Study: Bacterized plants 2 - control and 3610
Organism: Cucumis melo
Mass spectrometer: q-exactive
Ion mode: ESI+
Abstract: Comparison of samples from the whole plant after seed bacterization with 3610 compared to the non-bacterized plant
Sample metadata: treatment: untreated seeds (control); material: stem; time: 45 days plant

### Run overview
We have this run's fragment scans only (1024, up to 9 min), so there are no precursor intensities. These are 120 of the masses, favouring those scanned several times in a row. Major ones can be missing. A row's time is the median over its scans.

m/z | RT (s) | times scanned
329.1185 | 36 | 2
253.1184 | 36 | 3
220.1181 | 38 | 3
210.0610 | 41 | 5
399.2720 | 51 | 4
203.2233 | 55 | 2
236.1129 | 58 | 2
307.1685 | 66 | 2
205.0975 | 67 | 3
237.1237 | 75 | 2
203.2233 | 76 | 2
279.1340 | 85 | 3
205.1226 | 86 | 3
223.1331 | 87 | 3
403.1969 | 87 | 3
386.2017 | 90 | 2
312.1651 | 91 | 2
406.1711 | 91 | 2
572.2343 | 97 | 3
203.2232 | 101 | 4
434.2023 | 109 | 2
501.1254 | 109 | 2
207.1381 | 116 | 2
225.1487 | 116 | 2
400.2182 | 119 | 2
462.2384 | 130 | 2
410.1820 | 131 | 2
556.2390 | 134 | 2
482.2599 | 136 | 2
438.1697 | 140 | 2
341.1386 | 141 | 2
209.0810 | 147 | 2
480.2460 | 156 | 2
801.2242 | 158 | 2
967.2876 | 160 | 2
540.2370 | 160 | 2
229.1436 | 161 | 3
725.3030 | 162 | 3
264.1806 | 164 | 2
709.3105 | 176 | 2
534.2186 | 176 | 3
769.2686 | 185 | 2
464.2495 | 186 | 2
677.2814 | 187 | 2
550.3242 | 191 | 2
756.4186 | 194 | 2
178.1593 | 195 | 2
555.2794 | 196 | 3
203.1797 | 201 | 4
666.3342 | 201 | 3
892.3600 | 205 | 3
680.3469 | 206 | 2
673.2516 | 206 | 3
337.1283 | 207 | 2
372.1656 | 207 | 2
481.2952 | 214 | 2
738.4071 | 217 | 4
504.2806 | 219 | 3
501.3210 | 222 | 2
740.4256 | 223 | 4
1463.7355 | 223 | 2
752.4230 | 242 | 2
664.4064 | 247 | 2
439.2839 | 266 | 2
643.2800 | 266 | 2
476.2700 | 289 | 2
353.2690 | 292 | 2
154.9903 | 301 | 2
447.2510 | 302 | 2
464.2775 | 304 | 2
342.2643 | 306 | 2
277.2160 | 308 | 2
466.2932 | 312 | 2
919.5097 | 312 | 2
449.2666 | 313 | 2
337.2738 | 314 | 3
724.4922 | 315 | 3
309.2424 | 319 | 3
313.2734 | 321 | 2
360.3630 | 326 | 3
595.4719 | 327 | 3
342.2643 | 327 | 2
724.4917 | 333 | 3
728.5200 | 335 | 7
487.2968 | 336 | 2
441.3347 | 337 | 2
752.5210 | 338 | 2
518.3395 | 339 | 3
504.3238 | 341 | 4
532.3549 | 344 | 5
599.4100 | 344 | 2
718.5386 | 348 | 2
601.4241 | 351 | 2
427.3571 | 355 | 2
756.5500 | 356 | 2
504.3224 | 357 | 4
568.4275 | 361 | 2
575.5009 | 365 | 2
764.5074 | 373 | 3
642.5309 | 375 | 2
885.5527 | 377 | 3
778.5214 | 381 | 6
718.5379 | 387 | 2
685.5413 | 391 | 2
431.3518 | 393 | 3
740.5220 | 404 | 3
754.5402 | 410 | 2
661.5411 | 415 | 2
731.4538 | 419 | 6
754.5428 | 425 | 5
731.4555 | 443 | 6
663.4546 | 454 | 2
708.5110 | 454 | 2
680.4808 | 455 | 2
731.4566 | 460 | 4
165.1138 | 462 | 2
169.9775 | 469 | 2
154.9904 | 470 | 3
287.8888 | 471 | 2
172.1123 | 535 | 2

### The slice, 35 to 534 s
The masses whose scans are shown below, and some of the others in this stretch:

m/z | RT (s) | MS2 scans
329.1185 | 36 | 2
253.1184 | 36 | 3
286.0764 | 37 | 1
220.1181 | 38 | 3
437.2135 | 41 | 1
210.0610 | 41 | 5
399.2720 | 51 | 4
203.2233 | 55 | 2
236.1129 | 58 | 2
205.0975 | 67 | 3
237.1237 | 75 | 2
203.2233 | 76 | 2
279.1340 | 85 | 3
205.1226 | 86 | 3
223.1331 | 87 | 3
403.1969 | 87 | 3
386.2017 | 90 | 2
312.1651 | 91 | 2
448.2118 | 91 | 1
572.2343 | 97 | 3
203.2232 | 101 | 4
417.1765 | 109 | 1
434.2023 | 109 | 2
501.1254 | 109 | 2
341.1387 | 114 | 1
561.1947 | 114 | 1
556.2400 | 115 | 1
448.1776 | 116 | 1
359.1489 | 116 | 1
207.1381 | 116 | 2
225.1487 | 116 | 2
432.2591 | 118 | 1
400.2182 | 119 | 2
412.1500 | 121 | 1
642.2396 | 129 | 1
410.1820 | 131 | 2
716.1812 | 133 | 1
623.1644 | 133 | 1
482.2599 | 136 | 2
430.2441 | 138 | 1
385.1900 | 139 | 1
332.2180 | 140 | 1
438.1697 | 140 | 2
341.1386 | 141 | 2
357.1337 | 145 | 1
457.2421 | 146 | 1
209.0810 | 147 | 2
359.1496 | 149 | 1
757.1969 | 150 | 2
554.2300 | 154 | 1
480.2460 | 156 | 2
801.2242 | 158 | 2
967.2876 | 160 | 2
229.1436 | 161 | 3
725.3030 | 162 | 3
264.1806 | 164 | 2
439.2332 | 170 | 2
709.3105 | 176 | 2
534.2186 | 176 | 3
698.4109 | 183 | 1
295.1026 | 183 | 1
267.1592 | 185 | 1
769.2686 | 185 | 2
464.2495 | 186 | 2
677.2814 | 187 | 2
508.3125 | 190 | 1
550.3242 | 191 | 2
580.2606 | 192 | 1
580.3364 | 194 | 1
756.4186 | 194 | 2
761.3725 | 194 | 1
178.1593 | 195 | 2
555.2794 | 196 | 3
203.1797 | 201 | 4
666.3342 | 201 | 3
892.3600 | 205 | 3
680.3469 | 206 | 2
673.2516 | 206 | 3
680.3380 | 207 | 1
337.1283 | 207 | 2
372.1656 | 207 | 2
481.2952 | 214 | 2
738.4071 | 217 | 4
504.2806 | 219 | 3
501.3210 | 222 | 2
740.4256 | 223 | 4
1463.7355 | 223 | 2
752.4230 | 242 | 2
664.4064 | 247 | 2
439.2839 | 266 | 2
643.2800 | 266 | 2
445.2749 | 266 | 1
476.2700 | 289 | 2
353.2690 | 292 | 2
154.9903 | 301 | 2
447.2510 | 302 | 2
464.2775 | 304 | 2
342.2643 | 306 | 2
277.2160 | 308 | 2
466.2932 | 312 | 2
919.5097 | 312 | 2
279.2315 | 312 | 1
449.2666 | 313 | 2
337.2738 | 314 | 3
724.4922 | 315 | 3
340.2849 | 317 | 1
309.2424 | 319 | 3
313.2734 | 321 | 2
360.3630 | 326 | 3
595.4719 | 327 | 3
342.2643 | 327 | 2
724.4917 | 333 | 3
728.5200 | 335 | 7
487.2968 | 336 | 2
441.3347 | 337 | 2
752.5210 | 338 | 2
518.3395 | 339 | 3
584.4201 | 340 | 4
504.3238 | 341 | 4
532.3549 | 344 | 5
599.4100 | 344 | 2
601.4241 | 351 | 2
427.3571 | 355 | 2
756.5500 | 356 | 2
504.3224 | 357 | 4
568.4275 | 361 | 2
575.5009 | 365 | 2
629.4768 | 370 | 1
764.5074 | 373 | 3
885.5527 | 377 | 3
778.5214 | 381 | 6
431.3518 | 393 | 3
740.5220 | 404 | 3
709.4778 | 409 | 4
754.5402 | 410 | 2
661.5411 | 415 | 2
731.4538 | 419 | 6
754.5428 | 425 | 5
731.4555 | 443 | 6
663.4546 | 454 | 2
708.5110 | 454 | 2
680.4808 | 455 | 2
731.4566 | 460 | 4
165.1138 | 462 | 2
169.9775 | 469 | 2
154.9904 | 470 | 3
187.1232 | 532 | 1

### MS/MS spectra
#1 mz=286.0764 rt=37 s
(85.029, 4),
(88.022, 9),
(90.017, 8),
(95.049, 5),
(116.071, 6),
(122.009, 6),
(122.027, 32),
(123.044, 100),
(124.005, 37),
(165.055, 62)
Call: No confident match or formula.

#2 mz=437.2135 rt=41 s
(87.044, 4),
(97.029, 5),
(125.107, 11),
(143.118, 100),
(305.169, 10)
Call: Low-mass fragments fit 143.118 C7H15N2O+, 125.107 C7H13N2+, 97.029 C5H5O2+.

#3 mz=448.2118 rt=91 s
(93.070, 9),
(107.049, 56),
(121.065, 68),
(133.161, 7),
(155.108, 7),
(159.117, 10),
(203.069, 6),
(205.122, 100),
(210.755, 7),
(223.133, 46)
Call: Low-mass fragments fit 159.117 C12H15+, 121.065 C8H9O+, 107.049 C7H7O+, 93.070 C7H9+. Ranked ion formulas (unconfirmed): C19H34N3O7S+, score 0.32.

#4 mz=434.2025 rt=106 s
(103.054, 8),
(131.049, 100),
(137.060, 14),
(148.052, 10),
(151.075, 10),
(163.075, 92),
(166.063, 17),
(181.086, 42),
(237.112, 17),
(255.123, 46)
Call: Tentatively COc1cc(C=CCO)ccc1OC(CO)COC1OC(CO)C(O)C(O)C1O or a related isomer (C19H28O10, [M+NH4]+). Confidence 0.52.
Peak assignments: 255.123 C13H19O5+ (loss of C6H13NO5); 237.112 C13H17O4+ (loss of C6H15NO6); 181.086 C10H13O3+; 166.063 C9H10O3+•; 163.075 C10H11O2+; 151.075 C9H11O2+; 148.052 C9H8O2+•; 137.060 C8H9O2+; 131.049 C9H7O+; 103.054 C8H7+
Chance of each structure for C19H28O10 [M+NH4]+: COc1cc(C=CCO)ccc1OC(CO)COC1OC(CO)C(O)C(O)C1O 28%; COc1cc(C=CCOC(CO)COC2OC(CO)C(O)C(O)C2O)ccc1O 13%; none of these 59%

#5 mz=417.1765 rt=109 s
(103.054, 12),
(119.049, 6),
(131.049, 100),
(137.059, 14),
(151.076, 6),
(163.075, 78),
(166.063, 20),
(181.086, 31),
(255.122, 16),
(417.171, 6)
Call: Elutes with scan 4, and together they fit one molecule, C19H28O10, as [M+NH4]+ there and [M+H]+ here. That would make the ion C19H29O10+.
Peak assignments: 417.171 C19H29O10+ (precursor); 255.122 C13H19O5+ (loss of C6H10O5); 181.086 C10H13O3+; 166.063 C9H10O3+•; 163.075 C10H11O2+; 151.076 C9H11O2+; 137.059 C8H9O2+; 131.049 C9H7O+; 119.049 C8H7O+; 103.054 C8H7+

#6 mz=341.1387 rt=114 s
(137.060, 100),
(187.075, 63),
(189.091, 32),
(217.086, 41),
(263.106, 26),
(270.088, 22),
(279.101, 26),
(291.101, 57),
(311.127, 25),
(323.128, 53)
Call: Composition C20H21O5+; not identified further. Confidence 1.00.
Peak assignments: 323.128 C20H19O4+ (loss of H2O); 311.127 C19H19O4+ (loss of CH2O); 291.101 C19H15O3+; 279.101 C18H15O3+ (loss of C2H6O2); 270.088 C16H14O4+•; 263.106 C18H15O2+ (loss of C2H6O3); 217.086 C13H13O3+ (loss of C7H8O2); 189.091 C12H13O2+ (loss of C8H8O3); 187.075 C12H11O2+ (loss of C8H10O3); 137.060 C8H9O2+

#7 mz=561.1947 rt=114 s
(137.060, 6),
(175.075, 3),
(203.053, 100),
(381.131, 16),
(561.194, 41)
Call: [M+Na]+, C26H34O12, COc1cc(C2OCC(C(OC3OC(CO)C(O)C(O)C3O)c3ccc(O)c(OC)c3)C2CO)ccc1O, Tanegoside (Not validated) [level 2] No standard was run, so an isomer is possible. Belongs to Lignans, neolignans and related compounds / Lignan glycosides.
Peak assignments: 561.194 C26H34NaO12+ (precursor); 381.131 C20H22NaO6+ (loss of C6H12O6); 203.053 C6H12NaO6+; 175.075 C11H11O2+; 137.060 C8H9O2+

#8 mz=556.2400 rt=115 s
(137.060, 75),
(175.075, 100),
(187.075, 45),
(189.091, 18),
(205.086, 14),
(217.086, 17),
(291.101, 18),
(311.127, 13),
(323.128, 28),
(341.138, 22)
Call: Elutes with scan 7, and together they fit one molecule, C26H34O12, as [M+Na]+ there and [M+NH4]+ here. Without that clue: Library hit: O(C)c1cc(C2OCC(C(O)c3ccc(O)c(OC)c3)C2CO)ccc1OC1OC(CO)C(O)C(O)C1O; C26H34O12; [M+NH4]+. Alternative with the same formula: Olivil 4'-O-glucoside (COc1cc(C2OCC(O)(Cc3ccc(OC4OC(CO)C(O)C(O)C4O)c(OC)c3)C2CO)ccc1O).
Peak assignments: 291.101 C19H15O3+; 217.086 C13H13O3+; 205.086 C12H13O3+; 189.091 C12H13O2+; 187.075 C12H11O2+; 175.075 C11H11O2+; 137.060 C8H9O2+

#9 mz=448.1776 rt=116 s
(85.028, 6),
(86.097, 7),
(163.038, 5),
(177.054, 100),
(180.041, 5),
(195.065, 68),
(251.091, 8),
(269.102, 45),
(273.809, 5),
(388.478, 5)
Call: Low-mass fragments fit 86.097 C5H12N+, 85.028 C4H5O2+.

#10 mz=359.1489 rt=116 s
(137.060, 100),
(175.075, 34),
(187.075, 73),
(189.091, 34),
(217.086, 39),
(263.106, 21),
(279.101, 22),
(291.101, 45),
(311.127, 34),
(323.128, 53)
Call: Level 2: pinoresinol | C20H22O6 | [M+H]+ | COc1cc(C2OCC3C(c4ccc(O)c(OC)c4)OCC23)ccc1O. Class: Lignans, neolignans and related compounds > Furanoid lignans.
Peak assignments: 323.128 C20H19O4+ (loss of 2 H2O); 311.127 C19H19O4+ (loss of CH4O2); 291.101 C19H15O3+; 279.101 C18H15O3+; 263.106 C18H15O2+; 217.086 C13H13O3+ (loss of C7H10O3); 189.091 C12H13O2+ (loss of C8H10O4); 187.075 C12H11O2+ (loss of C8H12O4); 175.075 C11H11O2+ (loss of C9H12O4); 137.060 C8H9O2+

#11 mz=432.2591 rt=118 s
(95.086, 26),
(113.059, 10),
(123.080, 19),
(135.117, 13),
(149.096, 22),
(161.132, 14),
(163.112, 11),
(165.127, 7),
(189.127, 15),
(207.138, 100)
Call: Likely formula C21H34O8 ([M+NH4]+, ion C21H38NO8+). Confidence 0.95.
Peak assignments: 207.138 C13H19O2+; 189.127 C13H17O+; 165.127 C11H17O+; 163.112 C11H15O+; 161.132 C12H17+; 149.096 C10H13O+; 135.117 C10H15+; 123.080 C8H11O+; 113.059 C6H9O2+; 95.086 C7H11+

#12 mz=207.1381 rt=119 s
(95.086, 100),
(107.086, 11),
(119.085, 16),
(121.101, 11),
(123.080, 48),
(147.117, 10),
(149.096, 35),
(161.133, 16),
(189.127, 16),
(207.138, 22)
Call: Composition C13H19O2+; not identified further. Confidence 1.00.
Peak assignments: 207.138 C13H19O2+ (precursor); 189.127 C13H17O+ (loss of H2O); 161.133 C12H17+ (loss of CH2O2); 149.096 C10H13O+ (loss of C3H6O); 147.117 C11H15+ (loss of C2H4O2); 123.080 C8H11O+ (loss of C5H8O); 121.101 C9H13+ (loss of C4H6O2); 119.085 C9H11+ (loss of C4H8O2); 107.086 C8H11+ (loss of C5H8O2); 95.086 C7H11+ (loss of C6H8O2)

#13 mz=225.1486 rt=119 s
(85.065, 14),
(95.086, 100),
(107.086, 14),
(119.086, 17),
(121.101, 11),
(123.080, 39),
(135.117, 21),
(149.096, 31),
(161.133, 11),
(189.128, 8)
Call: Likely formula C13H20O3 ([M+H]+, ion C13H21O3+). Confidence 0.86.
Peak assignments: 189.128 C13H17O+ (loss of 2 H2O); 161.133 C12H17+ (loss of CH2O2 + H2O); 149.096 C10H13O+ (loss of C3H8O2); 135.117 C10H15+ (loss of C3H6O3); 123.080 C8H11O+ (loss of C5H10O2); 121.101 C9H13+ (loss of C4H8O3); 119.086 C9H11+ (loss of C4H10O3); 107.086 C8H11+ (loss of C5H10O3); 95.086 C7H11+ (loss of C6H10O3); 85.065 C5H9O+ (loss of C8H12O2)

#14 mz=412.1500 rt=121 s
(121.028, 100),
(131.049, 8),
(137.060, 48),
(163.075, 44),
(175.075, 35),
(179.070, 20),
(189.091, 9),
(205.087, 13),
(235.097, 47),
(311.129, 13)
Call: Ranked ion formulas (unconfirmed): C21H22N3O6+, score 0.23.

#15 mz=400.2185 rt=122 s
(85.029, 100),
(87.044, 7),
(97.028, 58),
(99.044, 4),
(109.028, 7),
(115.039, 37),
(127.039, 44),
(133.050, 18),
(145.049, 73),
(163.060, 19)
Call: Likely formula C16H30O10 ([M+NH4]+, ion C16H34NO10+). Confidence 1.00.
Peak assignments: 163.060 C6H11O5+; 145.049 C6H9O4+; 133.050 C5H9O4+; 127.039 C6H7O3+; 115.039 C5H7O3+; 109.028 C6H5O2+; 99.044 C5H7O2+; 97.028 C5H5O2+; 87.044 C4H7O2+; 85.029 C4H5O2+
Chance of each structure for C16H30O10 [M+NH4]+: CC(C)CCOC1OC(COC2OCC(O)C(O)C2O)C(O)C(O)C1O 13%; CCCCCOC1OC(COC2OCC(O)C(O)C2O)C(O)C(O)C1O (in silico) 7%; none of these 80%

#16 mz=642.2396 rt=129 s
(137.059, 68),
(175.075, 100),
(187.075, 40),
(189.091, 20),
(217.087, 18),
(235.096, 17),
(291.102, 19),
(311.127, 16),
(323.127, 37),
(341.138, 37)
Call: Likely formula C29H36O15 ([M+NH4]+, ion C29H40NO15+). Confidence 0.99. Likely class: Lignan glycosides.
Peak assignments: 341.138 C20H21O5+; 311.127 C19H19O4+; 291.102 C19H15O3+; 235.096 C13H15O4+; 217.087 C13H13O3+; 189.091 C12H13O2+; 187.075 C12H11O2+; 175.075 C11H11O2+; 137.059 C8H9O2+

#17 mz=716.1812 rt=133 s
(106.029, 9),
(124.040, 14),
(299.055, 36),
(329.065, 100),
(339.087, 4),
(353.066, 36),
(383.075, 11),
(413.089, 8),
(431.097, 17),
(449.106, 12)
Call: Likely formula C33H33NO17 ([M+H]+, ion C33H34NO17+). Confidence 0.86. Likely class: Flavonoids.
Peak assignments: 431.097 C21H19O10+; 383.075 C20H15O8+; 353.066 C19H13O7+; 339.087 C19H15O6+; 329.065 C17H13O7+; 299.055 C16H11O6+; 124.040 C6H6NO2+; 106.029 C6H4NO+

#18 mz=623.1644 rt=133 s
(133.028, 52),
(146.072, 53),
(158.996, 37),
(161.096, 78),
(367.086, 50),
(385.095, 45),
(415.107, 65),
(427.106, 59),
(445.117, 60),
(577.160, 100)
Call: Neutral losses: CH2O2 to 577.160. Ranked ion formulas (unconfirmed): C25H35O16S+, score 0.16.

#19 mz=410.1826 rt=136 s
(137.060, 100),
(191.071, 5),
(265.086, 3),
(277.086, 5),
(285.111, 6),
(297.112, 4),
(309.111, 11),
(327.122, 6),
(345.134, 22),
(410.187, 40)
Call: Likely formula C20H24O8 ([M+NH4]+, ion C20H28NO8+). Confidence 0.95.
Peak assignments: 345.134 C19H21O6+; 327.122 C19H19O5+; 309.111 C19H17O4+; 297.112 C18H17O4+; 277.086 C18H13O3+; 191.071 C11H11O3+; 137.060 C8H9O2+
Chance of each structure for C20H24O8 [M+NH4]+: Massoniresinol, COc1cc(CC2(O)COC(c3ccc(O)c(OC)c3)C2(O)CO)ccc1O 9%; COc1cc(C2Oc3c(OC)cc(C(O)C(O)CO)cc3C2CO)ccc1O 6%; none of these 85%

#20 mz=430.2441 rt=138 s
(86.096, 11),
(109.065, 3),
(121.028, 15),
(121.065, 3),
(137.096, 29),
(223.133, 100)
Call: Tentative composition C21H36NO8+. Confidence 0.66.
Peak assignments: 223.133 C13H19O3+; 137.096 C9H13O+; 121.028 C7H5O2+

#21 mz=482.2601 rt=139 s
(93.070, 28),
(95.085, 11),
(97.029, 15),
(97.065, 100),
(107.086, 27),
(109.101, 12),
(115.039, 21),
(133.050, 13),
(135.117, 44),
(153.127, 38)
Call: Likely formula C21H36O11 ([M+NH4]+, ion C21H40NO11+). Confidence 0.96.
Peak assignments: 153.127 C10H17O+; 135.117 C10H15+; 133.050 C5H9O4+; 115.039 C5H7O3+; 109.101 C8H13+; 107.086 C8H11+; 97.065 C6H9O+; 97.029 C5H5O2+; 95.085 C7H11+; 93.070 C7H9+

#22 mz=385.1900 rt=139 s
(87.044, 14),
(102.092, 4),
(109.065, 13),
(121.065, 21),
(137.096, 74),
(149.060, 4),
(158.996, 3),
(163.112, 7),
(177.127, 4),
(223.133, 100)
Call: Low-mass fragments fit 163.112 C11H15O+, 137.096 C9H13O+, 121.065 C8H9O+, 109.065 C7H9O+, 87.044 C4H7O2+.

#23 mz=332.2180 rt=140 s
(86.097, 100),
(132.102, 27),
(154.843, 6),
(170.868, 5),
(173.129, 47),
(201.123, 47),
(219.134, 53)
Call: Likely formula C15H29N3O5 ([M+H]+, ion C15H30N3O5+). Confidence 0.99.
Peak assignments: 219.134 C9H19N2O4+ (loss of C6H11NO); 201.123 C9H17N2O3+ (loss of C6H13NO2); 173.129 C8H17N2O2+ (loss of C7H13NO3); 132.102 C6H14NO2+; 86.097 C5H12N+
Chance of each structure for C15H29N3O5 [M+H]+: Ile-Ser-Ile, CCC(C)C(N)C(=O)NC(CO)C(=O)NC(C(=O)O)C(C)CC 11%; Leu-Ser-Leu, CC(C)CC(N)C(=O)NC(CO)C(=O)NC(CC(C)C)C(=O)O 6%; Ile-Ser-Leu, CCC(C)C(N)C(=O)NC(CO)C(=O)NC(CC(C)C)C(=O)O 4%; Leu-Ser-Ile, CCC(C)C(NC(=O)C(CO)NC(=O)C(N)CC(C)C)C(=O)O 4%; none of these 75%

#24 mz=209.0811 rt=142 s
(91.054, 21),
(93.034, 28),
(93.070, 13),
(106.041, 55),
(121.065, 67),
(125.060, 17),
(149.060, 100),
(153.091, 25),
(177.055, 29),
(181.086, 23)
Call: Composition C11H13O4+; not identified further. Confidence 1.00.
Peak assignments: 181.086 C10H13O3+ (loss of CO); 177.055 C10H9O3+ (loss of CH4O); 153.091 C9H13O2+ (loss of C2O2); 149.060 C9H9O2+ (loss of C2H4O2); 125.060 C7H9O2+ (loss of C4H4O2); 121.065 C8H9O+ (loss of C3H4O3); 106.041 C7H6O+•; 93.070 C7H9+ (loss of C4H4O4); 93.034 C6H5O+ (loss of C5H8O3); 91.054 C7H7+ (loss of C4H6O4)

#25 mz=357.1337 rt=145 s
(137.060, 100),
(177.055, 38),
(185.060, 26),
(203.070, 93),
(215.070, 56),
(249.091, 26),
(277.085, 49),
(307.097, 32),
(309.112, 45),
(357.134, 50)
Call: Composition C20H21O6+; not identified further. Confidence 1.00.
Peak assignments: 357.134 C20H21O6+ (precursor); 309.112 C19H17O4+ (loss of CH4O2); 307.097 C19H15O4+; 277.085 C18H13O3+; 249.091 C17H13O2+ (loss of C3H8O4); 215.070 C13H11O3+ (loss of C7H10O3); 203.070 C12H11O3+ (loss of C8H10O3); 185.060 C12H9O2+ (loss of C8H12O4); 177.055 C10H9O3+ (loss of C10H12O3); 137.060 C8H9O2+

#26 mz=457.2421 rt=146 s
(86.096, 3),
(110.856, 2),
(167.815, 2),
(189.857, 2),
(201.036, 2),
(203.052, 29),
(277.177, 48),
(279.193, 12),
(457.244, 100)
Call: Neutral losses: C6H12O6 to 277.177. Low-mass fragments fit 86.096 C5H12N+.

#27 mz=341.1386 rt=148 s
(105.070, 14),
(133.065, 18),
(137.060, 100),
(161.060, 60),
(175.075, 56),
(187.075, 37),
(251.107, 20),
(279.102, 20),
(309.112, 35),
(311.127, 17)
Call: Composition C20H21O5+; not identified further. Confidence 1.00.
Peak assignments: 311.127 C19H19O4+ (loss of CH2O); 309.112 C19H17O4+ (loss of CH4O); 279.102 C18H15O3+ (loss of C2H6O2); 251.107 C17H15O2+ (loss of C3H6O3); 187.075 C12H11O2+ (loss of C8H10O3); 175.075 C11H11O2+ (loss of C9H10O3); 161.060 C10H9O2+ (loss of C10H12O3); 137.060 C8H9O2+; 133.065 C9H9O+; 105.070 C8H9+

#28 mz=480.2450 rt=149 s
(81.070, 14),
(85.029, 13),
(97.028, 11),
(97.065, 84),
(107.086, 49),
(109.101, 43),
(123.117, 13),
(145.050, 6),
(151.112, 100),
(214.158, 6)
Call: Likely formula C21H34O11 ([M+NH4]+, ion C21H38NO11+). Confidence 0.99.
Peak assignments: 214.158 C15H20N+; 151.112 C10H15O+; 145.050 C6H9O4+; 123.117 C9H15+; 109.101 C8H13+; 107.086 C8H11+; 97.065 C6H9O+; 97.028 C5H5O2+; 85.029 C4H5O2+; 81.070 C6H9+

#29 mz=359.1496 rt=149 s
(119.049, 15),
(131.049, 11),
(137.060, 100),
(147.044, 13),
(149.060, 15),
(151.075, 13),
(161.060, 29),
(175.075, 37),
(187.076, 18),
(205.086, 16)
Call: Composition C20H23O6+; not identified further. Confidence 1.00.
Peak assignments: 205.086 C12H13O3+ (loss of C8H10O3); 187.076 C12H11O2+ (loss of C8H12O4); 175.075 C11H11O2+ (loss of C9H12O4); 161.060 C10H9O2+ (loss of C10H14O4); 151.075 C9H11O2+; 149.060 C9H9O2+; 147.044 C9H7O2+; 137.060 C8H9O2+; 131.049 C9H7O+; 119.049 C8H7O+

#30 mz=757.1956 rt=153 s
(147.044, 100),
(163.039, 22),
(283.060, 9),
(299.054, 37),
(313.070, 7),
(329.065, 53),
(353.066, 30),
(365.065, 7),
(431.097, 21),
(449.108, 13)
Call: Isoorientin 2''-[p-coumaroyl-(->6)-glucoside], O=C(C=Cc1ccc(O)cc1)OCC1OC(OC2C(c3c(O)cc4oc(-c5ccc(O)c(O)c5)cc(=O)c4c3O)OC(CO)C(O)C2O)C(O)C(O)C1O or a close isomer (C36H36O18, [M+H]+). Confidence 0.94. Likely class: Flavonoids.
Peak assignments: 449.108 C21H21O11+; 431.097 C21H19O10+; 365.065 C20H13O7+; 353.066 C19H13O7+; 329.065 C17H13O7+; 313.070 C17H13O6+; 299.054 C16H11O6+; 283.060 C16H11O5+; 163.039 C9H7O3+; 147.044 C9H7O2+
Chance of each structure for C36H36O18 [M+H]+: Isoorientin 2''-[p-coumaroyl-(->6)-glucoside], O=C(C=Cc1ccc(O)cc1)OCC1OC(OC2C(c3c(O)cc4oc(-c5ccc(O)c(O)c5)cc(=O)c4c3O)OC(CO)C(O)C2O)C(O)C(O)C1O 10%; O=C(C=Cc1ccc(O)cc1)OCC1OC(Oc2cc3oc(-c4ccc(O)c(O)c4)cc(=O)c3c(O)c2C2OC(CO)C(O)C(O)C2O)C(O)C(O)C1O (in silico) 7%; none of these 83%

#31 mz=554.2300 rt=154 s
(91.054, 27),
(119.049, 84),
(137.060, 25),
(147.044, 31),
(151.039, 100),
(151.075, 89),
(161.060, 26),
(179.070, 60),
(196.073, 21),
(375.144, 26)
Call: Low-mass fragments fit 91.054 C7H7+. Often a marker: 91.054 (benzyl or tropylium); isomers are possible. Ranked ion formulas (unconfirmed): C30H37NO7P+, score 0.14.

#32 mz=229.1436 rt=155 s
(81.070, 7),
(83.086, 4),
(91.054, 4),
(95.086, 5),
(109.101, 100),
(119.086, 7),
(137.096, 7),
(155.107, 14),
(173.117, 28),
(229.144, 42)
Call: Likely formula C12H20O4 ([M+H]+, ion C12H21O4+). Confidence 0.92.
Peak assignments: 229.144 C12H21O4+ (precursor); 173.117 C9H17O3+ (loss of C3H4O); 155.107 C9H15O2+ (loss of C3H6O2); 137.096 C9H13O+ (loss of C3H8O3); 119.086 C9H11+; 109.101 C8H13+ (loss of C4H8O4); 95.086 C7H11+ (loss of C5H10O4); 91.054 C7H7+; 83.086 C6H11+ (loss of C6H10O4); 81.070 C6H9+ (loss of C6H12O4)

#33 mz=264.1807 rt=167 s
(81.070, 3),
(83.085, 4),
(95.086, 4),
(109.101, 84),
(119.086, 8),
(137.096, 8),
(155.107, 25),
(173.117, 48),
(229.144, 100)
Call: A weak lead: MG 9:1;O, C12H22O5, [M+NH4]+. Confidence 0.57.
Peak assignments: 229.144 C12H21O4+ (loss of H2O + NH3); 173.117 C9H17O3+ (loss of C3H9NO2); 155.107 C9H15O2+; 137.096 C9H13O+; 119.086 C9H11+; 109.101 C8H13+; 95.086 C7H11+

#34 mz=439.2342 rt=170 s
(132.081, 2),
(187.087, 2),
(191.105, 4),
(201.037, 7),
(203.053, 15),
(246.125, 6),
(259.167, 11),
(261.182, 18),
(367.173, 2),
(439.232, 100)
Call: Low-mass fragments fit 132.081 C9H10N+.

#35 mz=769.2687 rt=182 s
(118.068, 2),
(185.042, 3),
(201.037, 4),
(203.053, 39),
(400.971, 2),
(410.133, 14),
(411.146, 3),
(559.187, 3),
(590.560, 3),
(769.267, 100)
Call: Likely formula C37H46O16 ([M+Na]+, ion C37H46NaO16+). Confidence 0.92. Likely class: Lignan glycosides.
Peak assignments: 769.267 C37H46NaO16+ (precursor); 411.146 C14H28NaO12+; 410.133 C21H23NaO7+•; 203.053 C6H12NaO6+; 201.037 C6H10NaO6+; 185.042 C6H10NaO5+

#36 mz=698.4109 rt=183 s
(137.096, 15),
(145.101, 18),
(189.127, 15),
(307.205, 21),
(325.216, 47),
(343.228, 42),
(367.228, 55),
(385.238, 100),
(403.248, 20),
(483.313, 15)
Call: Likely formula C36H56O12 ([M+NH4]+, ion C36H60NO12+). Confidence 0.99. Likely class: Steroids and steroid derivatives.
Peak assignments: 403.248 C24H35O5+; 385.238 C24H33O4+; 367.228 C24H31O3+; 343.228 C22H31O3+; 325.216 C22H29O2+; 307.205 C22H27O+; 189.127 C13H17O+; 145.101 C11H13+; 137.096 C9H13O+
Chance of each structure for C36H56O12 [M+NH4]+: CC(C)(O)C=CC(O)C(C)(O)C1C(O)CC2(C)C3CC=C4C(CC(OC5OC(CO)C(O)C(O)C5O)C(=O)C4(C)C)C3(C)C(=O)CC12C (in silico) 11%; CC1(C)C(=O)C(OC2OC(CO)C(O)C(O)C2O)CC2C1=CCC1C2(C)C(=O)CC2(C)C(C3(C)OC(C(C)(C)O)CC3O)C(O)CC12C 6%; CC(=CC1CC(C)(O)C2C(CC3(C)C4C(O)C=C5C(CC(OC6OC(CO)C(O)C(O)C6O)C(O)C5(C)C)C4(C)C(=O)CC23C)O1)CO 4%; none of these 79%

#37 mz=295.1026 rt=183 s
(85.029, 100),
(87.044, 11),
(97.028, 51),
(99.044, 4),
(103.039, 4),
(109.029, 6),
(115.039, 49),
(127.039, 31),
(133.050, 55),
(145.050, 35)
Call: Composition C11H19O9+; not identified further. Confidence 1.00.
Peak assignments: 145.050 C6H9O4+ (loss of C5H10O5); 133.050 C5H9O4+ (loss of C6H10O5); 127.039 C6H7O3+ (loss of C5H12O6); 115.039 C5H7O3+ (loss of C6H12O6); 109.029 C6H5O2+; 97.028 C5H5O2+ (loss of C6H14O7); 87.044 C4H7O2+; 85.029 C4H5O2+

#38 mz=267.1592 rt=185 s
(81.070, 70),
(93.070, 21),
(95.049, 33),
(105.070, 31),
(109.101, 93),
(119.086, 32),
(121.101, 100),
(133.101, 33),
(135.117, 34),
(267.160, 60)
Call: Composition C15H23O4+; not identified further. Confidence 1.00.
Peak assignments: 267.160 C15H23O4+ (precursor); 135.117 C10H15+ (loss of C5H8O4); 133.101 C10H13+ (loss of C5H10O4); 121.101 C9H13+ (loss of C6H10O4); 119.086 C9H11+ (loss of C6H12O4); 109.101 C8H13+ (loss of C7H10O4); 105.070 C8H9+ (loss of C7H14O4); 95.049 C6H7O+ (loss of C9H16O3); 93.070 C7H9+ (loss of C8H14O4); 81.070 C6H9+ (loss of C9H14O4)

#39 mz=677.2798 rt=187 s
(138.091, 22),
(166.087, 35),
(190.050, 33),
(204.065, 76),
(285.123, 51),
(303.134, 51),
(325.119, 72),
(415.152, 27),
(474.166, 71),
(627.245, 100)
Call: Likely formula C35H40N4O10 ([M+H]+, ion C35H41N4O10+). Confidence 0.99. Likely class: Tetrapyrroles and derivatives.
Peak assignments: 627.245 C34H35N4O8+; 474.166 C26H24N3O6+; 415.152 C24H21N3O4+•; 325.119 C18H17N2O4+; 303.134 C16H19N2O4+; 285.123 C16H17N2O3+; 204.065 C11H10NO3+; 190.050 C10H8NO3+; 166.087 C9H12NO2+; 138.091 C8H12NO+

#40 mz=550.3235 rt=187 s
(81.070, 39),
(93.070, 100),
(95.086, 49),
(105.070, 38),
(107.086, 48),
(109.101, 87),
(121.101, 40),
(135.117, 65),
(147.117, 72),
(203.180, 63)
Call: Likely formula C26H44O11 ([M+NH4]+, ion C26H48NO11+). Confidence 0.98. Likely class: Prenol lipids.
Peak assignments: 203.180 C15H23+; 147.117 C11H15+; 135.117 C10H15+; 121.101 C9H13+; 109.101 C8H13+; 107.086 C8H11+; 105.070 C8H9+; 95.086 C7H11+; 93.070 C7H9+; 81.070 C6H9+

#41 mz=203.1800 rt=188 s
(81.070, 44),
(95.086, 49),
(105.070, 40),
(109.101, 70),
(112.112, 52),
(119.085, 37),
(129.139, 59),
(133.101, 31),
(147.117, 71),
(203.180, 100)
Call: Composition C15H23+; not identified further. Confidence 1.00.
Peak assignments: 203.180 C15H23+ (precursor); 147.117 C11H15+ (loss of C4H8); 133.101 C10H13+ (loss of C5H10); 119.085 C9H11+ (loss of C6H12); 109.101 C8H13+ (loss of C7H10); 105.070 C8H9+ (loss of C7H14); 95.086 C7H11+ (loss of C8H12); 81.070 C6H9+ (loss of C9H14)

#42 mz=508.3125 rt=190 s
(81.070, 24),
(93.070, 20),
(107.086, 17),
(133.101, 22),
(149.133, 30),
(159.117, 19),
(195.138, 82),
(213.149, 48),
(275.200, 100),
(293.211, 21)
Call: Likely formula C24H42O10 ([M+NH4]+, ion C24H46NO10+). Confidence 0.97. Likely class: Fatty Acyls.
Peak assignments: 275.200 C18H27O2+; 213.149 C12H21O3+; 195.138 C12H19O2+; 159.117 C12H15+; 149.133 C11H17+; 133.101 C10H13+; 107.086 C8H11+; 93.070 C7H9+; 81.070 C6H9+

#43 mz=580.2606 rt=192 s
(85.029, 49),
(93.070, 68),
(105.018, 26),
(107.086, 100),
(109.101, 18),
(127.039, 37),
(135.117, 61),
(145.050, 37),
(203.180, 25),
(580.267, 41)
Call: Likely formula C25H38O14 ([M+NH4]+, ion C25H42NO14+). Confidence 0.82.
Peak assignments: 580.267 C25H42NO14+ (precursor); 203.180 C15H23+; 145.050 C6H9O4+; 135.117 C10H15+; 127.039 C6H7O3+; 109.101 C8H13+; 107.086 C8H11+; 105.018 C3H5O4+; 93.070 C7H9+; 85.029 C4H5O2+

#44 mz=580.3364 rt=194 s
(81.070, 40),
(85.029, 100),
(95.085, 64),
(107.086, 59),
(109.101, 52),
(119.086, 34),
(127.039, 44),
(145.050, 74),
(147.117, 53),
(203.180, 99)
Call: Likely formula C27H46O12 ([M+NH4]+, ion C27H50NO12+). Confidence 0.98.
Peak assignments: 203.180 C15H23+; 147.117 C11H15+; 145.050 C6H9O4+; 127.039 C6H7O3+; 119.086 C9H11+; 109.101 C8H13+; 107.086 C8H11+; 95.085 C7H11+; 85.029 C4H5O2+; 81.070 C6H9+

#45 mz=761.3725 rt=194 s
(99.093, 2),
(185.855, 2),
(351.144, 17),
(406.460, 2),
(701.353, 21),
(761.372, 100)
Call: Likely formula C38H58O14 ([M+Na]+, ion C38H58NaO14+). Confidence 0.96. Likely class: Steroids and steroid derivatives.
Peak assignments: 761.372 C38H58NaO14+ (precursor); 351.144 C18H23O7+

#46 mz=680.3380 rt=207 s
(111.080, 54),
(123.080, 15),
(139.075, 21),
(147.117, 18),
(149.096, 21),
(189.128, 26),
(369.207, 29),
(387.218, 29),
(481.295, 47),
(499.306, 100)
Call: Low-mass fragments fit 149.096 C10H13O+, 147.117 C11H15+, 123.080 C8H11O+, 111.080 C7H11O+.

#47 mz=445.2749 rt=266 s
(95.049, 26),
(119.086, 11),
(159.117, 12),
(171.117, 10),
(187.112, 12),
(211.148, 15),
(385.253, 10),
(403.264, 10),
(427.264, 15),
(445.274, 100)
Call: Tentative composition C30H37O3+. This ion alone may not settle the call. Confidence 0.64.
Peak assignments: 445.274 C30H37O3+ (precursor); 427.264 C30H35O2+ (loss of H2O); 403.264 C28H35O2+ (loss of C2H2O); 385.253 C28H33O+ (loss of C2H4O2); 211.148 C16H19+; 187.112 C13H15O+; 171.117 C13H15+; 159.117 C12H15+; 119.086 C9H11+; 95.049 C6H7O+

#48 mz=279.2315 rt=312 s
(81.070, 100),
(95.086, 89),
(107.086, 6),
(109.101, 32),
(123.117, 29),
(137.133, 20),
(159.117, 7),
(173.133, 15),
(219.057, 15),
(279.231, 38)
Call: Probably FA 18:3, C18H30O2, as [M+H]+. Confidence 0.82.
Peak assignments: 279.231 C18H31O2+ (precursor); 137.133 C10H17+ (loss of C8H14O2); 123.117 C9H15+ (loss of C9H16O2); 109.101 C8H13+ (loss of C10H18O2); 107.086 C8H11+ (loss of C10H20O2); 95.086 C7H11+ (loss of C11H20O2); 81.070 C6H9+ (loss of C12H22O2)

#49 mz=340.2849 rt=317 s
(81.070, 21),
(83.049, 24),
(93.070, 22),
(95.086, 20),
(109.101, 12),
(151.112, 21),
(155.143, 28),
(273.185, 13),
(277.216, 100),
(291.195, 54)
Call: Likely formula C20H34O3 ([M+NH4]+, ion C20H38NO3+). Confidence 0.85.
Peak assignments: 277.216 C18H29O2+; 155.143 C10H19O+ (loss of C10H19NO2); 151.112 C10H15O+ (loss of C10H23NO2); 109.101 C8H13+; 95.086 C7H11+; 93.070 C7H9+; 83.049 C5H7O+; 81.070 C6H9+

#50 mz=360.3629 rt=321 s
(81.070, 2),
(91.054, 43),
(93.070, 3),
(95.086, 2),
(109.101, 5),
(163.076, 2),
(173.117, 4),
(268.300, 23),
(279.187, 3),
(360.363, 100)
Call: Likely Cetalkonium, CCCCCCCCCCCCCCCC[N+](C)(C)Cc1ccccc1 or a close isomer (C25H46N, [M]+). Confidence 0.89.
Peak assignments: 360.363 C25H46N+ (precursor); 268.300 C18H38N+ (loss of C7H8); 109.101 C8H13+; 95.086 C7H11+; 93.070 C7H9+; 91.054 C7H7+; 81.070 C6H9+

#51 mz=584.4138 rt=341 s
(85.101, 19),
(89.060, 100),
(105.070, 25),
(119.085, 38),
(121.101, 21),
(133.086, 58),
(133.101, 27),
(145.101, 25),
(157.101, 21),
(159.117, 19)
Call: Low-mass fragments fit 159.117 C12H15+, 157.101 C12H13+, 145.101 C11H13+, 133.101 C10H13+, 133.086 C6H13O3+, 121.101 C9H13+, 119.085 C9H11+, 105.070 C8H9+, 89.060 C4H9O2+, 85.101 C6H13+. Often a marker: 133.086 (polyethylene glycol unit), 89.060 (polyethylene glycol unit); isomers are possible. Ranked ion formulas (unconfirmed): C30H59NNaO8+, score 0.10.

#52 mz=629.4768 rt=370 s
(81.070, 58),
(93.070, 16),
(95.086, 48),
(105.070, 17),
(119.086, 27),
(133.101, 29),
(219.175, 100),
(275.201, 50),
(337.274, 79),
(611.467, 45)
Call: Neutral losses: H2O to 611.467. Ranked ion formulas (unconfirmed): C39H65O6+, score 0.88. The first would be C39H64O6 as [M+H]+. Assuming C39H65O6+: assigned product ions: 611.467 C39H63O5+, 337.274 C21H37O3+, 275.201 C18H27O2+, 219.175 C15H23O+, 133.101 C10H13+, 119.086 C9H11+, 105.070 C8H9+, 95.086 C7H11+, 93.070 C7H9+, 81.070 C6H9+.

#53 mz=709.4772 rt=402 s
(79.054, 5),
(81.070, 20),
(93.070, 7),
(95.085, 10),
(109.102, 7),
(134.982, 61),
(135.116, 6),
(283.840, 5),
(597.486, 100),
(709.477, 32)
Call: Likely formula C38H71O8P ([M+Na]+, ion C38H71NaO8P+).

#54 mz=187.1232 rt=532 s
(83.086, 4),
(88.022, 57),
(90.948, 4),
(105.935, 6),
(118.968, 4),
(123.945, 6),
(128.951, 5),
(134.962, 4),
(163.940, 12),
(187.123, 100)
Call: Low-mass fragments fit 83.086 C6H11+.

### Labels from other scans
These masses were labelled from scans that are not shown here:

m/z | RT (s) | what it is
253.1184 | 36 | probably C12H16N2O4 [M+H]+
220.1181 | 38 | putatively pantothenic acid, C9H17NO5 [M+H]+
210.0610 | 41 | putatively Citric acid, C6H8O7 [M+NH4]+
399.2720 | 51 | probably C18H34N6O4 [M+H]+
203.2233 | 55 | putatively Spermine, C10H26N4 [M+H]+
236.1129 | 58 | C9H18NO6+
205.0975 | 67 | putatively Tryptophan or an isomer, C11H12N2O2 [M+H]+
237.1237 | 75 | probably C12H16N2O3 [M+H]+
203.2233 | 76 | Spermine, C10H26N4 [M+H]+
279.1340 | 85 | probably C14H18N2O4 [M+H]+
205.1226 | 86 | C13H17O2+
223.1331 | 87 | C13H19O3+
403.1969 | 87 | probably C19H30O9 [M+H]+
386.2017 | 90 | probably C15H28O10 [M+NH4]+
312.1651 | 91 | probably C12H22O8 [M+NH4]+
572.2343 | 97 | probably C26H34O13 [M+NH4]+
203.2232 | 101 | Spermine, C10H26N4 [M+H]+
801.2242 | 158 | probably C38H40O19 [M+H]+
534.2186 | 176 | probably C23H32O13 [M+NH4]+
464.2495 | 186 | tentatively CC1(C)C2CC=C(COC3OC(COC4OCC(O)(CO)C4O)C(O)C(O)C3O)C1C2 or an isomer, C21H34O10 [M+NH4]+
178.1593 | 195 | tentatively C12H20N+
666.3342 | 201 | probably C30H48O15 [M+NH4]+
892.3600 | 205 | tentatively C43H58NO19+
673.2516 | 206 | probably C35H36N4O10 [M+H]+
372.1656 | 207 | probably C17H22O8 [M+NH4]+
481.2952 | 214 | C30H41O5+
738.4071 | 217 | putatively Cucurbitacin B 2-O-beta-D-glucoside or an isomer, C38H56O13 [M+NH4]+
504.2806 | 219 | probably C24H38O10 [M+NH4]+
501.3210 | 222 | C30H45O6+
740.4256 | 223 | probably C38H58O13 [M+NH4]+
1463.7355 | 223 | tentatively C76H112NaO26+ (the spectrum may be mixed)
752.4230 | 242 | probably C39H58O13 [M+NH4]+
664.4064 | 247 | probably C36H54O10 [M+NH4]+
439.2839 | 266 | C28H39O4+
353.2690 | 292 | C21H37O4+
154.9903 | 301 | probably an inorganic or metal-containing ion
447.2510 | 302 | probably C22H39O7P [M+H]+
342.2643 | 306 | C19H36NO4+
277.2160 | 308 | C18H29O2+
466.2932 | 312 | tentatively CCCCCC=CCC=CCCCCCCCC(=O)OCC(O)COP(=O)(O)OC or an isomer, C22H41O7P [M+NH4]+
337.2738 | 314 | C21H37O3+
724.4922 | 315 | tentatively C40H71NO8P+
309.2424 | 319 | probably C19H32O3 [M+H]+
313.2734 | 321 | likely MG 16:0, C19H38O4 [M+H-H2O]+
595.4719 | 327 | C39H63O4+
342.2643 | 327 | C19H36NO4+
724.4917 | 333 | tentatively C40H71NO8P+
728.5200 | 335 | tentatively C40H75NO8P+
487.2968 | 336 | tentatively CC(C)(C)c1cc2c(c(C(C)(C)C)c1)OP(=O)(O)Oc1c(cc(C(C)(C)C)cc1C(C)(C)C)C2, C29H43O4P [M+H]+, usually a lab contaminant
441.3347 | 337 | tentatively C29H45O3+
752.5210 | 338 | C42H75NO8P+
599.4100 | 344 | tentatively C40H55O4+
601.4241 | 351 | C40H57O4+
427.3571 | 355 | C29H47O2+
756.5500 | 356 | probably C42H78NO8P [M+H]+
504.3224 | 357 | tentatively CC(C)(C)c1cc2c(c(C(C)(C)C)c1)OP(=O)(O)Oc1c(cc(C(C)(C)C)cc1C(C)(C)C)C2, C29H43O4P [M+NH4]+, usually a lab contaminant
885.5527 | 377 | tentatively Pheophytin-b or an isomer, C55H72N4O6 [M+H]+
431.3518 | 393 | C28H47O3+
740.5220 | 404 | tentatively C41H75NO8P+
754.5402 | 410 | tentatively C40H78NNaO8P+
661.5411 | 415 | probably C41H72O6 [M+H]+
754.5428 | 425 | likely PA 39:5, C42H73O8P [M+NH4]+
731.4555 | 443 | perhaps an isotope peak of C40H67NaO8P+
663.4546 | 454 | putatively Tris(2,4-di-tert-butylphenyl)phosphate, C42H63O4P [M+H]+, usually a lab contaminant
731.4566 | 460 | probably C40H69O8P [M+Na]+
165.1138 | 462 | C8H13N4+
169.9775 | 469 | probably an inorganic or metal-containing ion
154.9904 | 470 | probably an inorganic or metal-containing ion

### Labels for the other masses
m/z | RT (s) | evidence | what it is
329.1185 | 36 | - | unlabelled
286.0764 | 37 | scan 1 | unlabelled
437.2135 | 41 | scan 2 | unlabelled
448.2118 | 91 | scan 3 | unlabelled
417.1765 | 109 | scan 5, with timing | probably [M+H]+ of the molecule that gives 434.2023 (tentatively COc1cc(C=CCO)ccc1OC(CO)COC1OC(CO)C(O)C(O)C1O or an isomer)
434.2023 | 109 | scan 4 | tentatively COc1cc(C=CCO)ccc1OC(CO)COC1OC(CO)C(O)C(O)C1O or an isomer, C19H28O10 [M+NH4]+
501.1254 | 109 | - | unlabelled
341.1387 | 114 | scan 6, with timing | probably [M+H-H2O]+ of the molecule that gives 359.1489 (putatively pinoresinol)
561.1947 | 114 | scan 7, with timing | putatively Tanegoside (Not validated) or an isomer, C26H34O12 [M+Na]+, though it may just be [M+Na]+ of the molecule that gives 556.2400 (C26H34O12)
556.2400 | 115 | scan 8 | putatively COc1cc(C(O)C2COC(c3ccc(OC4OC(CO)C(O)C(O)C4O)c(OC)c3)C2CO)ccc1O or an isomer, C26H34O12 [M+NH4]+
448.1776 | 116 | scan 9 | unlabelled
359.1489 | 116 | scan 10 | putatively pinoresinol, C20H22O6 [M+H]+
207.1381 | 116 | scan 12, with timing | probably [M+H-H2O]+ of the molecule that gives 225.1487 (C13H20O3)
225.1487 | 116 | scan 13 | probably C13H20O3 [M+H]+
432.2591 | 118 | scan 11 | probably C21H34O8 [M+NH4]+
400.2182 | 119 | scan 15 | probably C16H30O10 [M+NH4]+
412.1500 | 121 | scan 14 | unlabelled
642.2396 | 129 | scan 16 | probably C29H36O15 [M+NH4]+
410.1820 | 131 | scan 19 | probably C20H24O8 [M+NH4]+
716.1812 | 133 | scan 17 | probably C33H33NO17 [M+H]+
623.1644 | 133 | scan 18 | unlabelled
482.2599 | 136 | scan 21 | probably C21H36O11 [M+NH4]+
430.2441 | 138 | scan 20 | tentatively C21H36NO8+
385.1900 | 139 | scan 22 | unlabelled
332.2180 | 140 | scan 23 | probably C15H29N3O5 [M+H]+
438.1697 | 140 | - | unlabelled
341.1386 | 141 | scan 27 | C20H21O5+
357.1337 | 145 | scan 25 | C20H21O6+
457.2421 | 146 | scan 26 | unlabelled
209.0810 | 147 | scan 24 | C11H13O4+
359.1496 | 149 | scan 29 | C20H23O6+
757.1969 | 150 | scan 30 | Isoorientin 2''-[p-coumaroyl-(->6)-glucoside] or an isomer, C36H36O18 [M+H]+
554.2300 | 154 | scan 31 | unlabelled
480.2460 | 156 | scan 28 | probably C21H34O11 [M+NH4]+
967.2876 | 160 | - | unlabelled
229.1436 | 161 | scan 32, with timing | probably [M+H-H2O]+ of the molecule that gives 264.1806 (tentatively MG 9:1;O)
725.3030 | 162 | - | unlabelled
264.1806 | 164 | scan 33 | tentatively MG 9:1;O, C12H22O5 [M+NH4]+
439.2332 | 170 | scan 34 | unlabelled
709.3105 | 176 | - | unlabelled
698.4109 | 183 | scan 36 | probably C36H56O12 [M+NH4]+
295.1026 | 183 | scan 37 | C11H19O9+
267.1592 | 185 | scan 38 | C15H23O4+
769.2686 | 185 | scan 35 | probably C37H46O16 [M+Na]+
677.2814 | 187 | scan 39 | probably C35H40N4O10 [M+H]+
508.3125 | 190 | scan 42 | probably C24H42O10 [M+NH4]+
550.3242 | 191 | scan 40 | probably C26H44O11 [M+NH4]+
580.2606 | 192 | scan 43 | probably C25H38O14 [M+NH4]+
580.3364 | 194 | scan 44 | probably C27H46O12 [M+NH4]+
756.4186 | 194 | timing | probably [M+NH4]+ of the molecule that gives 761.3725 (C38H58O14)
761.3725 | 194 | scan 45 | probably C38H58O14 [M+Na]+
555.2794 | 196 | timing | probably [M+Na]+ of the molecule that gives 550.3242 (C26H44O11)
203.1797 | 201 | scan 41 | C15H23+
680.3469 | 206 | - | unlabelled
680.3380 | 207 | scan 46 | unlabelled
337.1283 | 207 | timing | probably [M+H-H2O]+ of the molecule that gives 372.1656 (C17H22O8)
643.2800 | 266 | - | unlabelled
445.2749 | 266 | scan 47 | tentatively C30H37O3+
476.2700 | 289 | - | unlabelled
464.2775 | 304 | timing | probably [M+NH4]+ of the molecule that gives 447.2510 (C22H39O7P)
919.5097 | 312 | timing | probably [2M+Na]+ of the molecule that gives 466.2932 (tentatively CCCCCC=CCC=CCCCCCCCC(=O)OCC(O)COP(=O)(O)OC or an isomer)
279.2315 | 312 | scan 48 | likely FA 18:3, C18H30O2 [M+H]+
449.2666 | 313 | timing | probably [M+H]+ of the molecule that gives 466.2932 (tentatively CCCCCC=CCC=CCCCCCCCC(=O)OCC(O)COP(=O)(O)OC or an isomer)
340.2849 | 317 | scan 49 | probably C20H34O3 [M+NH4]+
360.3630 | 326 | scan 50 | likely Cetalkonium or an isomer, C25H46N [M]+, usually a lab contaminant
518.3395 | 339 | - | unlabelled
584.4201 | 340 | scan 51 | unlabelled
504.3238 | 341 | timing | probably [M+NH4]+ of the molecule that gives 487.2968 (C29H43O4P), usually a lab contaminant
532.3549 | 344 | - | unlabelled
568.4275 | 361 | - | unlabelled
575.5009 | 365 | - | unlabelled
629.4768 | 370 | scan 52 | unlabelled
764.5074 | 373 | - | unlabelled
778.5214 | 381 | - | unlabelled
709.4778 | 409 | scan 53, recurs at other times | probably C38H71O8P [M+Na]+ (perhaps background, or a peak's tail)
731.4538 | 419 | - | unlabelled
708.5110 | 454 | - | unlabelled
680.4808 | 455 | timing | probably [M+NH4]+ of the molecule that gives 663.4546 (putatively Tris(2,4-di-tert-butylphenyl)phosphate), usually a lab contaminant
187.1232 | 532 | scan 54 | unlabelled

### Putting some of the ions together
- At 109 s, 2 masses probably come from one molecule, tentatively COc1cc(C=CCO)ccc1OC(CO)COC1OC(CO)C(O)C(O)C1O or an isomer (C19H28O10): 434.2023 [M+NH4]+ and 417.1765 [M+H]+.
- At 116 s, 2 masses probably come from one molecule, putatively pinoresinol (C20H22O6): 359.1489 [M+H]+ and 341.1387 [M+H-H2O]+.
- At 116 s, 2 masses probably come from one molecule, C13H20O3: 225.1487 [M+H]+ and 207.1381 [M+H-H2O]+.
- At 164 s, 2 masses probably come from one molecule, tentatively MG 9:1;O (C12H22O5): 264.1806 [M+NH4]+ and 229.1436 [M+H-H2O]+.
- At 191 s, 2 masses probably come from one molecule, C26H44O11: 550.3242 [M+NH4]+ and 555.2794 [M+Na]+.
- At 194 s, 2 masses probably come from one molecule, C38H58O14: 761.3725 [M+Na]+ and 756.4186 [M+NH4]+.
- At 207 s, 2 masses probably come from one molecule, C17H22O8: 372.1656 [M+NH4]+ and 337.1283 [M+H-H2O]+.
- At 302 s, 2 masses probably come from one molecule, C22H39O7P: 447.2510 [M+H]+ and 464.2775 [M+NH4]+.
- At 312 s, 3 masses probably come from one molecule, tentatively CCCCCC=CCC=CCCCCCCCC(=O)OCC(O)COP(=O)(O)OC or an isomer (C22H41O7P): 466.2932 [M+NH4]+, 449.2666 [M+H]+ and 919.5097 [2M+Na]+.
- At 336 s, 2 masses probably come from one molecule, tentatively CC(C)(C)c1cc2c(c(C(C)(C)C)c1)OP(=O)(O)Oc1c(cc(C(C)(C)C)cc1C(C)(C)C)C2 (C29H43O4P), usually a lab contaminant: 487.2968 [M+H]+ and 504.3238 [M+NH4]+.
- At 454 s, 2 masses probably come from one molecule, putatively Tris(2,4-di-tert-butylphenyl)phosphate (C42H63O4P), usually a lab contaminant: 663.4546 [M+H]+ and 680.4808 [M+NH4]+.